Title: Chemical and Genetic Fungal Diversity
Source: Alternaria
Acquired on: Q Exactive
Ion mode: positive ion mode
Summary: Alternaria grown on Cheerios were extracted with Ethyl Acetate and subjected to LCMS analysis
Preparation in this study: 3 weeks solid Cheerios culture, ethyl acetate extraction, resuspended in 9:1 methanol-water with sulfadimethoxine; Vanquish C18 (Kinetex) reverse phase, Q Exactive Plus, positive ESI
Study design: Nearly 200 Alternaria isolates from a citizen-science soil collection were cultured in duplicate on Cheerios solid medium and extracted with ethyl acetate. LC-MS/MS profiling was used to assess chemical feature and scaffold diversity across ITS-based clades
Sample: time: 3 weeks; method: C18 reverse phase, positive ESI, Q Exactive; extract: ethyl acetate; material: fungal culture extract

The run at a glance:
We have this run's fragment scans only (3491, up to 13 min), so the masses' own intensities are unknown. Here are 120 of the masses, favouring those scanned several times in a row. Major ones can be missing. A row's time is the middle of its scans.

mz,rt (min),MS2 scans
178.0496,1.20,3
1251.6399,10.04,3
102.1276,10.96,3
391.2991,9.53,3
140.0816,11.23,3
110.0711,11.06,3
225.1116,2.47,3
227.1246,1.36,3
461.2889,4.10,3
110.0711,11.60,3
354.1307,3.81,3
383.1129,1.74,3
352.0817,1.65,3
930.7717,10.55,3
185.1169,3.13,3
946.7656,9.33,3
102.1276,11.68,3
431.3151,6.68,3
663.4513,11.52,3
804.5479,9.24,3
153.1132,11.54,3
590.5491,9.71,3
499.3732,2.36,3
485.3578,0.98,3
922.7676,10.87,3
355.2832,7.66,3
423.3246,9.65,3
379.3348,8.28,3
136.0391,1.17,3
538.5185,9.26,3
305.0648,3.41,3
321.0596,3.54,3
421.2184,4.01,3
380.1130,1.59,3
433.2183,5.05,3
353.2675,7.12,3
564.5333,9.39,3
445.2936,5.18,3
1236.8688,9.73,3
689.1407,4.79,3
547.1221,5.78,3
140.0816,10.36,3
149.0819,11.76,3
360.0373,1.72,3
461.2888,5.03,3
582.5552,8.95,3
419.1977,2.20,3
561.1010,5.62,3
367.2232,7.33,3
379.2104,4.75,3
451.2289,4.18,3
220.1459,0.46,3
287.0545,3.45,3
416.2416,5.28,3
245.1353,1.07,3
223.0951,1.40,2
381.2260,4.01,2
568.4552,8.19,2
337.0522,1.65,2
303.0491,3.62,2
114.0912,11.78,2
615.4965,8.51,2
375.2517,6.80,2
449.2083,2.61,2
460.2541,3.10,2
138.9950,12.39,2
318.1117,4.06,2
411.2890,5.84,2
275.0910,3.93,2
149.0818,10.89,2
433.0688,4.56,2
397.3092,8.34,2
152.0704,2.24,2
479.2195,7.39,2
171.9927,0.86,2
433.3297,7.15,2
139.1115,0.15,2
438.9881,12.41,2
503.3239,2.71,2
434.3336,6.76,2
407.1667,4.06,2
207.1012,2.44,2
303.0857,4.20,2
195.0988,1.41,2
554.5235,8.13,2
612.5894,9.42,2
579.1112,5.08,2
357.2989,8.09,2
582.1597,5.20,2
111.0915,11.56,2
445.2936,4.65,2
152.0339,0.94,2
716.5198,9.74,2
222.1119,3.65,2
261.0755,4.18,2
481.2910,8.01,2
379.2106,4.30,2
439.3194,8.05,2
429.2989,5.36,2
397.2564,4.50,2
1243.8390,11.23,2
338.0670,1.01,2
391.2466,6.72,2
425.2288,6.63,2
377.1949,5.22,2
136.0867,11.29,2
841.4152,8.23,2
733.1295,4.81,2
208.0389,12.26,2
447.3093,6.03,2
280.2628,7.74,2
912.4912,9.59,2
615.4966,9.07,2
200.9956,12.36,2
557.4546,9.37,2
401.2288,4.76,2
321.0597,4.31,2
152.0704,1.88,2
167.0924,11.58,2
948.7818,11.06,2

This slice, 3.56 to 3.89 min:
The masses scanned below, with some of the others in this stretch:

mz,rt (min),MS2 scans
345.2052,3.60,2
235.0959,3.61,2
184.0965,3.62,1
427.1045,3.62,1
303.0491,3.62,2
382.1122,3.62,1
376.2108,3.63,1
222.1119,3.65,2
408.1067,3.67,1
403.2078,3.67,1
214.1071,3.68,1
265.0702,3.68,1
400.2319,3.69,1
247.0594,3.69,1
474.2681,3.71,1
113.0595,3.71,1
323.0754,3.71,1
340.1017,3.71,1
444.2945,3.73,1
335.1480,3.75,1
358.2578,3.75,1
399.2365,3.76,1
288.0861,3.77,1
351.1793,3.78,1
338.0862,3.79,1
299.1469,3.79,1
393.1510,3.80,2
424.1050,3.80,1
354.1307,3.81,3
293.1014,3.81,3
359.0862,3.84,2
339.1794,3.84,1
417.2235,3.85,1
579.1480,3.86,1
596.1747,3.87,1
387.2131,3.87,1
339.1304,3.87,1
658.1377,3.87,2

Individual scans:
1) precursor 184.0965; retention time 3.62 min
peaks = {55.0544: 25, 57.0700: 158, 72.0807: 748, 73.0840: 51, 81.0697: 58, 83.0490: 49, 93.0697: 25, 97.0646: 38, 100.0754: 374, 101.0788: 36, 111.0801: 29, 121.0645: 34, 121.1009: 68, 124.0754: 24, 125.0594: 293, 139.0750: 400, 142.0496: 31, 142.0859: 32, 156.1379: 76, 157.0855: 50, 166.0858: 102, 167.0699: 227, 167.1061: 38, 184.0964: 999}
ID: Composition C9H14NO3+; not identified further.
Annotated peaks:
m/z 184.0964 C9H14NO3+ (precursor)
m/z 167.0699 C9H11O3+ loss of NH3
m/z 166.0858 C9H12NO2+ loss of H2O
m/z 157.0855 C8H13O3+ loss of HCN
m/z 142.0859 C7H12NO2+ loss of C2H2O
m/z 142.0496 C6H8NO3+ loss of C3H6
m/z 139.0750 C8H11O2+ loss of CH3NO
m/z 125.0594 C7H9O2+ loss of C2H5NO
m/z 121.0645 C8H9O+ loss of CH5NO2
m/z 100.0754 C5H10NO+ loss of C4H4O2
m/z 97.0646 C6H9O+ loss of C3H5NO2
m/z 83.0490 C5H7O+ loss of C4H7NO2
m/z 81.0697 C6H9+ loss of C3H5NO3
m/z 72.0807 C4H10N+ loss of C5H4O3
m/z 57.0700 C4H9+ loss of C5H5NO3

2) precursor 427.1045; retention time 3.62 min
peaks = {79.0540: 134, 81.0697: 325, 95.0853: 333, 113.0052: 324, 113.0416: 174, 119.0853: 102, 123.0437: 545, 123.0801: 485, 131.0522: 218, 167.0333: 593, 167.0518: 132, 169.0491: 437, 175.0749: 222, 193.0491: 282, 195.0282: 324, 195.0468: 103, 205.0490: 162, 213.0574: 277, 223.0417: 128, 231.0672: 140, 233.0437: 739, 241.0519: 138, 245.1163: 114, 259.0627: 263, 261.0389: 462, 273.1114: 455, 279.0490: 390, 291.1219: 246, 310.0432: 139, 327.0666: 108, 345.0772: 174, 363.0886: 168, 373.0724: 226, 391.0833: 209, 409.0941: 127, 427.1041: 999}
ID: Composition C19H23O9S+; not identified further.
Annotated peaks:
m/z 427.1041 C19H23O9S+ (precursor)
m/z 409.0941 C19H21O8S+ loss of H2O
m/z 391.0833 C19H19O7S+ loss of 2 H2O
m/z 373.0724 C19H17O6S+ loss of 3 H2O
m/z 363.0886 C18H19O6S+ loss of CH2O2 + H2O
m/z 345.0772 C18H17O5S+
m/z 291.1219 C16H19O5+ loss of C3H4O4S
m/z 279.0490 C13H11O7+ loss of C6H12O2S
m/z 273.1114 C16H17O4+ loss of C3H6O5S
m/z 261.0389 C13H9O6+ loss of C6H14O3S
m/z 259.0627 C11H15O5S+ loss of C8H8O4
m/z 245.1163 C15H17O3+ loss of C4H6O6S
m/z 241.0519 C11H13O4S+ loss of C8H10O5
m/z 233.0437 C12H9O5+ loss of C7H14O4S
m/z 231.0672 C10H15O4S+ loss of C9H8O5
m/z 223.0417 C11H11O3S+
m/z 213.0574 C10H13O3S+
m/z 205.0490 C11H9O4+
m/z 195.0468 C10H11O2S+
m/z 195.0282 C9H7O5+
m/z 193.0491 C10H9O4+
m/z 175.0749 C11H11O2+
m/z 169.0491 C8H9O4+
m/z 167.0518 C9H11OS+
m/z 167.0333 C8H7O4+
m/z 131.0522 C6H11OS+
m/z 123.0801 C8H11O+
m/z 123.0437 C7H7O2+
m/z 119.0853 C9H11+
m/z 113.0416 C6H9S+
m/z 113.0052 C5H5OS+
m/z 95.0853 C7H11+
m/z 81.0697 C6H9+
m/z 79.0540 C6H7+

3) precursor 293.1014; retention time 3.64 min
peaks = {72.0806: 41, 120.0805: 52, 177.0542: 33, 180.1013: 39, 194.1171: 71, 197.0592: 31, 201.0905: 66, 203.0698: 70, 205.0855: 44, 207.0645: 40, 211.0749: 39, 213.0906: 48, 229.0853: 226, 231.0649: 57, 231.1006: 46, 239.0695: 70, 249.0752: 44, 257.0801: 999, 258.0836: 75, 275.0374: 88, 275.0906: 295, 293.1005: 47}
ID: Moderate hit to Altenuene, COc1cc(O)c2c(c1)C1=CC(O)C(O)CC1(C)OC2=O; C15H16O6 as [M+H]+. The formula is firmer than the structure. Compound class: Organoheterocyclic compounds / Benzopyrans.
Annotated peaks:
m/z 293.1005 C15H17O6+ (precursor)
m/z 275.0906 C15H15O5+ loss of H2O
m/z 257.0801 C15H13O4+ loss of 2 H2O
m/z 239.0695 C15H11O3+ loss of 3 H2O
m/z 231.1006 C14H15O3+ loss of CH2O3
m/z 229.0853 C14H13O3+ loss of CH2O2 + H2O
m/z 213.0906 C14H13O2+ loss of CH4O4
m/z 211.0749 C14H11O2+
m/z 203.0698 C12H11O3+ loss of C3H6O3
m/z 201.0905 C13H13O2+ loss of C2H4O4
m/z 197.0592 C13H9O2+

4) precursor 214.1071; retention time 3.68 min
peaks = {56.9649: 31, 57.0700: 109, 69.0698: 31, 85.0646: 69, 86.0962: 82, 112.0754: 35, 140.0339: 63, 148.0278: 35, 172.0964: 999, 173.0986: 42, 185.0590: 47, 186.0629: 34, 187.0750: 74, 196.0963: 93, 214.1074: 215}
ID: Composition C10H16NO4+; not identified further.
Annotated peaks:
m/z 214.1074 C10H16NO4+ (precursor)
m/z 196.0963 C10H14NO3+ loss of H2O
m/z 172.0964 C8H14NO3+ loss of C2H2O
m/z 140.0339 C6H6NO3+ loss of C4H10O
m/z 86.0962 C5H12N+ loss of C5H4O4
m/z 85.0646 C5H9O+ loss of C5H7NO3
m/z 57.0700 C4H9+ loss of C6H7NO4

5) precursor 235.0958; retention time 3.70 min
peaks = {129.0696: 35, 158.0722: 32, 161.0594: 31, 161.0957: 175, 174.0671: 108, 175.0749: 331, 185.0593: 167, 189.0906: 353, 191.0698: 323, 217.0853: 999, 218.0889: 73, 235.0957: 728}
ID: Likely formula C13H14O4 ([M+H]+, ion C13H15O4+).
Annotated peaks:
m/z 235.0957 C13H15O4+ (precursor)
m/z 217.0853 C13H13O3+ loss of H2O
m/z 191.0698 C11H11O3+ loss of C2H4O
m/z 189.0906 C12H13O2+ loss of CH2O2
m/z 185.0593 C12H9O2+
m/z 175.0749 C11H11O2+ loss of C2H4O2
m/z 174.0671 C11H10O2+•
m/z 161.0957 C11H13O+ loss of C2H2O3

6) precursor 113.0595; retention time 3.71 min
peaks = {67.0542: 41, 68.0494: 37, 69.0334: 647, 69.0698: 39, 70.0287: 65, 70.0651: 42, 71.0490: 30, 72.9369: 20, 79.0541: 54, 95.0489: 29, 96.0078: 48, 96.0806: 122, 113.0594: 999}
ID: Composition C6H9O2+; not identified further.
Annotated peaks:
m/z 113.0594 C6H9O2+ (precursor)
m/z 95.0489 C6H7O+ loss of H2O
m/z 71.0490 C4H7O+ loss of C2H2O
m/z 69.0698 C5H9+ loss of CO2
m/z 69.0334 C4H5O+ loss of C2H4O
m/z 67.0542 C5H7+ loss of CH2O2
Ranked candidates for C6H10O3 [M+H-H2O]+:
(Hydroxyethyl)methacrylate, C=C(C)C(=O)OCCO: 39%
none of these: 61%

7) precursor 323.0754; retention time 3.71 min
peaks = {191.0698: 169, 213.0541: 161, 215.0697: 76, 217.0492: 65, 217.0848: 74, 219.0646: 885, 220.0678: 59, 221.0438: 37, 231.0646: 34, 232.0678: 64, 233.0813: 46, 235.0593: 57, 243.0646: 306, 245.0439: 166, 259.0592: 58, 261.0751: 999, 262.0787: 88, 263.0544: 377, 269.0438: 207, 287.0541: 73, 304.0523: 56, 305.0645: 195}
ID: Likely formula C15H14O8 ([M+H]+, ion C15H15O8+).
Annotated peaks:
m/z 305.0645 C15H13O7+ loss of H2O
m/z 287.0541 C15H11O6+ loss of 2 H2O
m/z 269.0438 C15H9O5+ loss of 3 H2O
m/z 263.0544 C13H11O6+ loss of C2H4O2
m/z 261.0751 C14H13O5+ loss of CH2O3
m/z 259.0592 C14H11O5+ loss of CH2O2 + H2O
m/z 245.0439 C13H9O5+ loss of C2H6O3
m/z 243.0646 C14H11O4+ loss of CH4O4
m/z 235.0593 C12H11O5+ loss of C3H4O3
m/z 233.0813 C13H13O4+ loss of C2H2O4
m/z 219.0646 C12H11O4+ loss of C3H4O4
m/z 217.0848 C13H13O3+ loss of C2H2O5
m/z 217.0492 C12H9O4+ loss of C3H6O4
m/z 215.0697 C13H11O3+ loss of C2H4O5
m/z 213.0541 C13H9O3+ loss of C2H6O5
m/z 191.0698 C11H11O3+ loss of C4H4O5
Ranked candidates for C15H14O8 [M+H]+:
COc1cc(O)c(C(=O)O)c(C2=CC(=O)OC2(C)CC(=O)O)c1: 32%
COc1cc(O)c2c(c1)C1(CC(=O)O)OC(=O)CC1(C)OC2=O: 8%
COc1cc(O)c2c(c1)C(=CC(=O)O)C(C)(CC(=O)O)OC2=O: 6%
none of these: 54%

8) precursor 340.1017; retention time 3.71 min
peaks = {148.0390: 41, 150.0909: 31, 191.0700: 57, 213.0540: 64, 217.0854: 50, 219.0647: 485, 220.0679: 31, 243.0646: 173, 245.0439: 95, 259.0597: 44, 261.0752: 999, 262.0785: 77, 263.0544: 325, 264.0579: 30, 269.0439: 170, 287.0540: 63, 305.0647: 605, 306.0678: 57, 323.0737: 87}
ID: Composition C15H18NO8+; not identified further.
Annotated peaks:
m/z 305.0647 C15H13O7+ loss of H2O + NH3
m/z 287.0540 C15H11O6+ loss of 2 H2O + NH3
m/z 269.0439 C15H9O5+
m/z 263.0544 C13H11O6+ loss of C2H7NO2
m/z 261.0752 C14H13O5+ loss of CH5NO3
m/z 259.0597 C14H11O5+
m/z 245.0439 C13H9O5+
m/z 243.0646 C14H11O4+
m/z 219.0647 C12H11O4+ loss of C3H7NO4
m/z 217.0854 C13H13O3+ loss of C2H5NO5
m/z 213.0540 C13H9O3+
m/z 191.0700 C11H11O3+ loss of C4H7NO5

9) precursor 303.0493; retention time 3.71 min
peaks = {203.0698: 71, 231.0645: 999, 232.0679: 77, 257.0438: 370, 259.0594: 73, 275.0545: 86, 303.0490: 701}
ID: Composition C15H11O7+; not identified further.
Annotated peaks:
m/z 303.0490 C15H11O7+ (precursor)
m/z 275.0545 C14H11O6+ loss of CO
m/z 259.0594 C14H11O5+ loss of CO2
m/z 257.0438 C14H9O5+ loss of CH2O2
m/z 231.0645 C13H11O4+ loss of C2O3
m/z 203.0698 C12H11O3+ loss of C3O4

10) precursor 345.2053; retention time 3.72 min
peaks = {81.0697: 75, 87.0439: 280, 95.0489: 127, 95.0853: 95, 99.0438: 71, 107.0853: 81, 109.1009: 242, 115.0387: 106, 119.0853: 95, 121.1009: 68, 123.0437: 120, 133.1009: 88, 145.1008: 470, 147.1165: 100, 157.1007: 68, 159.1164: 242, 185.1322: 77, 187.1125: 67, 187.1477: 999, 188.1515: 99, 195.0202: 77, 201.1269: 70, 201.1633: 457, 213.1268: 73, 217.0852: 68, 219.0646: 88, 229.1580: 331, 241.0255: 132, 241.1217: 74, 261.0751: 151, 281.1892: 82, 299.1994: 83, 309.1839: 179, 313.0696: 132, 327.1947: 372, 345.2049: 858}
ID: Composition C21H29O4+; not identified further.
Annotated peaks:
m/z 345.2049 C21H29O4+ (precursor)
m/z 327.1947 C21H27O3+ loss of H2O
m/z 309.1839 C21H25O2+ loss of 2 H2O
m/z 299.1994 C20H27O2+ loss of CH2O2
m/z 281.1892 C20H25O+ loss of CH2O2 + H2O
m/z 241.1217 C16H17O2+ loss of C5H12O2
m/z 229.1580 C16H21O+ loss of C5H8O3
m/z 219.0646 C12H11O4+ loss of C9H18
m/z 217.0852 C13H13O3+ loss of C8H16O
m/z 213.1268 C15H17O+ loss of C6H12O3
m/z 201.1633 C15H21+ loss of C6H8O4
m/z 201.1269 C14H17O+ loss of C7H12O3
m/z 187.1477 C14H19+ loss of C7H10O4
m/z 185.1322 C14H17+ loss of C7H12O4
m/z 159.1164 C12H15+ loss of C9H14O4
m/z 157.1007 C12H13+ loss of C9H16O4
m/z 147.1165 C11H15+ loss of C10H14O4
m/z 145.1008 C11H13+
m/z 133.1009 C10H13+
m/z 123.0437 C7H7O2+
m/z 119.0853 C9H11+
m/z 115.0387 C5H7O3+
m/z 109.1009 C8H13+
m/z 107.0853 C8H11+
m/z 99.0438 C5H7O2+
m/z 95.0853 C7H11+
m/z 95.0489 C6H7O+
m/z 87.0439 C4H7O2+
m/z 81.0697 C6H9+

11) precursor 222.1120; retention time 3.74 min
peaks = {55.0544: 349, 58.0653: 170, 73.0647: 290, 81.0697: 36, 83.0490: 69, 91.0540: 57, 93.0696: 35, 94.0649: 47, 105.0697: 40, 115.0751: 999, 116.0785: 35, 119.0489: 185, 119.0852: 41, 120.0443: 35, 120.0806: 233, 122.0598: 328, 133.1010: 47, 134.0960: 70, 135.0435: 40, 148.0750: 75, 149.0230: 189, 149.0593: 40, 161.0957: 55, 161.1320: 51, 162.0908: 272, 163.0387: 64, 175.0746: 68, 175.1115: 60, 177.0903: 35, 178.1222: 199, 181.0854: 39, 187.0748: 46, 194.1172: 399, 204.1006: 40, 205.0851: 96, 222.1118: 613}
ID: Composition C12H16NO3+; not identified further.
Annotated peaks:
m/z 222.1118 C12H16NO3+ (precursor)
m/z 205.0851 C12H13O3+ loss of NH3
m/z 194.1172 C11H16NO2+ loss of CO
m/z 187.0748 C12H11O2+ loss of H2O + NH3
m/z 178.1222 C11H16NO+ loss of CO2
m/z 175.0746 C11H11O2+ loss of CH5NO
m/z 163.0387 C9H7O3+ loss of C3H9N
m/z 162.0908 C10H12NO+ loss of C2H4O2
m/z 161.0957 C11H13O+ loss of CH3NO2
m/z 149.0593 C9H9O2+ loss of C3H7NO
m/z 149.0230 C8H5O3+ loss of C4H11N
m/z 148.0750 C9H10NO+ loss of C3H6O2
m/z 135.0435 C8H7O2+ loss of C4H9NO
m/z 134.0960 C9H12N+ loss of C3H4O3
m/z 133.1010 C10H13+ loss of C2H3NO3
m/z 122.0598 C7H8NO+ loss of C5H8O2
m/z 120.0806 C8H10N+ loss of C4H6O3
m/z 119.0852 C9H11+ loss of C3H5NO3
m/z 119.0489 C8H7O+ loss of C4H9NO2
m/z 115.0751 C6H11O2+ loss of C6H5NO
m/z 94.0649 C6H8N+ loss of C6H8O3
m/z 91.0540 C7H7+ loss of C5H9NO3
m/z 83.0490 C5H7O+ loss of C7H9NO2
m/z 73.0647 C4H9O+ loss of C8H7NO2
m/z 58.0653 C3H8N+ loss of C9H8O3
m/z 55.0544 C4H7+ loss of C8H9NO3

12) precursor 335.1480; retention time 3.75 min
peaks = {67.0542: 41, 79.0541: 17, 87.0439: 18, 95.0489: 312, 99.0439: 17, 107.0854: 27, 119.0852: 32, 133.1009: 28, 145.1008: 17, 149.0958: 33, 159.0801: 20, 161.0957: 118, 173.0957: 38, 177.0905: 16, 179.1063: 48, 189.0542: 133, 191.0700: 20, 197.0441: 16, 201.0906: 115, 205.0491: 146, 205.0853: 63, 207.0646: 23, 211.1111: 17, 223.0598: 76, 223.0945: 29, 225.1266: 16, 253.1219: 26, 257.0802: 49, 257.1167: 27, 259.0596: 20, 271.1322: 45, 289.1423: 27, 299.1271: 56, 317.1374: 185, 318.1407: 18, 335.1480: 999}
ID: Likely formula C18H22O6 ([M+H]+, ion C18H23O6+).
Annotated peaks:
m/z 335.1480 C18H23O6+ (precursor)
m/z 317.1374 C18H21O5+ loss of H2O
m/z 299.1271 C18H19O4+ loss of 2 H2O
m/z 289.1423 C17H21O4+ loss of CH2O2
m/z 271.1322 C17H19O3+ loss of CH2O2 + H2O
m/z 257.1167 C16H17O3+ loss of C2H6O3
m/z 257.0802 C15H13O4+
m/z 253.1219 C17H17O2+
m/z 225.1266 C16H17O+ loss of C2H6O5
m/z 223.0598 C11H11O5+ loss of C7H12O
m/z 211.1111 C15H15O+ loss of C3H8O5
m/z 207.0646 C11H11O4+ loss of C7H12O2
m/z 205.0853 C12H13O3+ loss of C6H10O3
m/z 205.0491 C11H9O4+ loss of C7H14O2
m/z 201.0906 C13H13O2+ loss of C5H10O4
m/z 197.0441 C9H9O5+ loss of C9H14O
m/z 191.0700 C11H11O3+ loss of C7H12O3
m/z 189.0542 C11H9O3+ loss of C7H14O3
m/z 179.1063 C11H15O2+ loss of C7H8O4
m/z 177.0905 C11H13O2+ loss of C7H10O4
m/z 173.0957 C12H13O+ loss of C6H10O5
m/z 161.0957 C11H13O+ loss of C7H10O5
m/z 159.0801 C11H11O+ loss of C7H12O5
m/z 149.0958 C10H13O+ loss of C8H10O5
m/z 145.1008 C11H13+ loss of C7H10O6
m/z 133.1009 C10H13+
m/z 119.0852 C9H11+
m/z 107.0854 C8H11+
m/z 99.0439 C5H7O2+
m/z 95.0489 C6H7O+
m/z 87.0439 C4H7O2+
m/z 79.0541 C6H7+
m/z 67.0542 C5H7+

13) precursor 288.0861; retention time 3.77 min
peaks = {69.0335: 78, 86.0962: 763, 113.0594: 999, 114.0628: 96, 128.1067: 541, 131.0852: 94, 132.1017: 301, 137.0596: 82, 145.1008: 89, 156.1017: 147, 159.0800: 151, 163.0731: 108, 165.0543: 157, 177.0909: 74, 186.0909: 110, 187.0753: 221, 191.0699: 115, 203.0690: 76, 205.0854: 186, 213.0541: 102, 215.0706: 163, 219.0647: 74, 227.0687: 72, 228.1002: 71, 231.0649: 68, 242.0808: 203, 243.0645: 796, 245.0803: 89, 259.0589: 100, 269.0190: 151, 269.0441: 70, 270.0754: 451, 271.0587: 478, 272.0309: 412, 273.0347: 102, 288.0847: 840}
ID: Composition C15H14NO5+; not identified further.
Annotated peaks:
m/z 288.0847 C15H14NO5+ (precursor)
m/z 271.0587 C15H11O5+ loss of NH3
m/z 270.0754 C15H12NO4+ loss of H2O
m/z 259.0589 C14H11O5+ loss of CH3N
m/z 245.0803 C14H13O4+ loss of HNCO
m/z 243.0645 C14H11O4+ loss of CH3NO
m/z 242.0808 C14H12NO3+ loss of CH2O2
m/z 231.0649 C13H11O4+ loss of C2H3NO
m/z 219.0647 C12H11O4+ loss of C3H3NO
m/z 215.0706 C13H11O3+ loss of C2H3NO2
m/z 213.0541 C13H9O3+ loss of C2H5NO2
m/z 205.0854 C12H13O3+ loss of C3HNO2
m/z 203.0690 C12H11O3+ loss of C3H3NO2
m/z 191.0699 C11H11O3+ loss of C4H3NO2
m/z 187.0753 C12H11O2+ loss of C3H3NO3
m/z 186.0909 C12H12NO+ loss of C3H2O4
m/z 165.0543 C9H9O3+ loss of C6H5NO2
m/z 159.0800 C11H11O+ loss of C4H3NO4
m/z 137.0596 C8H9O2+ loss of C7H5NO3
m/z 131.0852 C10H11+ loss of C5H3NO5
m/z 113.0594 C6H9O2+ loss of C9H5NO3
m/z 69.0335 C4H5O+

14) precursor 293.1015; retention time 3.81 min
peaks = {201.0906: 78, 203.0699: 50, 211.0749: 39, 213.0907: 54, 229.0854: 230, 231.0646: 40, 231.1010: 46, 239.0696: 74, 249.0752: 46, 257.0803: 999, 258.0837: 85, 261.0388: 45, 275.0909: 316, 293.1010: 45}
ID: [M+H]+ of C15H16O6. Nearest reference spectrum Altenuene, COc1cc(O)c2c(c1)C1=CC(O)C(O)CC1(C)OC2=O; the fit is partial, so an isomer is as likely. Compound class: Organoheterocyclic compounds > Benzopyrans.
Annotated peaks:
m/z 293.1010 C15H17O6+ (precursor)
m/z 275.0909 C15H15O5+ loss of H2O
m/z 257.0803 C15H13O4+ loss of 2 H2O
m/z 239.0696 C15H11O3+ loss of 3 H2O
m/z 231.1010 C14H15O3+ loss of CH2O3
m/z 229.0854 C14H13O3+ loss of CH2O2 + H2O
m/z 213.0907 C14H13O2+ loss of CH4O4
m/z 211.0749 C14H11O2+
m/z 201.0906 C13H13O2+ loss of C2H4O4

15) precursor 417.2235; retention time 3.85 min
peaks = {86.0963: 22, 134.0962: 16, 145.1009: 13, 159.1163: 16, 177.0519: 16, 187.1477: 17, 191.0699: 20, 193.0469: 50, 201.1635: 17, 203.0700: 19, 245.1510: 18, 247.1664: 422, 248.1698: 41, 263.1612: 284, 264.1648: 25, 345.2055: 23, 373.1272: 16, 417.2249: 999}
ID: Likely formula C22H34O6 ([M+Na]+, ion C22H34NaO6+). Likely class: Prenol lipids.
Annotated peaks:
m/z 417.2249 C22H34NaO6+ (precursor)
m/z 345.2055 C21H29O4+
m/z 263.1612 C14H24NaO3+ loss of C8H10O3
m/z 247.1664 C14H24NaO2+ loss of C8H10O4
m/z 245.1510 C14H22NaO2+ loss of C8H12O4
m/z 203.0700 C12H11O3+
m/z 201.1635 C15H21+
m/z 193.0469 C8H10NaO4+
m/z 191.0699 C11H11O3+
m/z 187.1477 C14H19+
Ranked candidates for C22H34O6 [M+Na]+:
Guignardone W, COC1CC(O)C2=C(CC3C(C(C)=CCC(O)C(C)(C)O)CCC3(C)O2)C1=O: 44%
none of these: 56%

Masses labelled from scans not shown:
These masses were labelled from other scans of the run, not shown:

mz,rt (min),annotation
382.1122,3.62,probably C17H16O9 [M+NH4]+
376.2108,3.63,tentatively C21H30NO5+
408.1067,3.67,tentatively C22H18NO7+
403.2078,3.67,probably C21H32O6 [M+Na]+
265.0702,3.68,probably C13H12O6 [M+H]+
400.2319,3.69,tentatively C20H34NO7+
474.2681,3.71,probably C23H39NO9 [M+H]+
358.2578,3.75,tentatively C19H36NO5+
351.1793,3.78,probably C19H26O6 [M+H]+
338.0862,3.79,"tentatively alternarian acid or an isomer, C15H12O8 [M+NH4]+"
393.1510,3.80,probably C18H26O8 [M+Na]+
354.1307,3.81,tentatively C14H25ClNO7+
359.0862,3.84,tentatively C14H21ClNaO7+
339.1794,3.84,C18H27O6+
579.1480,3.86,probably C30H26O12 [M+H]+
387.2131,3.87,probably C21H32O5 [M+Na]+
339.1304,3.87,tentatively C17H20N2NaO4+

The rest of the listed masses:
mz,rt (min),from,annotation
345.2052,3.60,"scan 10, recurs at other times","C21H29O4+ (perhaps background, or a peak's tail)"
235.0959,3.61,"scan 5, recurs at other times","probably C13H14O4 [M+H]+ (perhaps background, or a peak's tail)"
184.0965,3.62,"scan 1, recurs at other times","C9H14NO3+ (perhaps background, or a peak's tail)"
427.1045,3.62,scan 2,C19H23O9S+
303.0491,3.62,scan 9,C15H11O7+
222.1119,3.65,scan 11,C12H16NO3+
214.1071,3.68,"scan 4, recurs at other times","C10H16NO4+ (perhaps background, or a peak's tail)"
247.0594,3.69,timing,probably [M+H-H2O]+ of the molecule that gives 265.0702 (C13H12O6)
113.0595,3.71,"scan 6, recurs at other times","C6H9O2+ (perhaps background, or a peak's tail)"
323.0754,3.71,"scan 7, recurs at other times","probably C15H14O8 [M+H]+ (perhaps background, or a peak's tail)"
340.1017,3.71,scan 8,C15H18NO8+
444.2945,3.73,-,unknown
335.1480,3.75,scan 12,probably C18H22O6 [M+H]+
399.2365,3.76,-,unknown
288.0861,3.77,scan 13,C15H14NO5+
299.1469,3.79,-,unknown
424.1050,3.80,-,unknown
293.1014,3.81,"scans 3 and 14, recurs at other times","tentatively Altenuene or an isomer, C15H16O6 [M+H]+ (perhaps background, or a peak's tail)"
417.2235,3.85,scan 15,probably C22H34O6 [M+Na]+
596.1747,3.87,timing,probably [M+NH4]+ of the molecule that gives 579.1480 (C30H26O12)
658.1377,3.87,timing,probably [2M+NH4]+ of the molecule that gives 338.0862 (tentatively alternarian acid or an isomer)

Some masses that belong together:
- At 3.68 min, 2 masses probably come from one molecule, C13H12O6: 265.0702 [M+H]+ and 247.0594 [M+H-H2O]+.
- At 3.79 min, 2 masses probably come from one molecule, tentatively alternarian acid or an isomer (C15H12O8): 338.0862 [M+NH4]+ and 658.1377 [2M+NH4]+.
- At 3.86 min, 2 masses probably come from one molecule, C30H26O12: 579.1480 [M+H]+ and 596.1747 [M+NH4]+.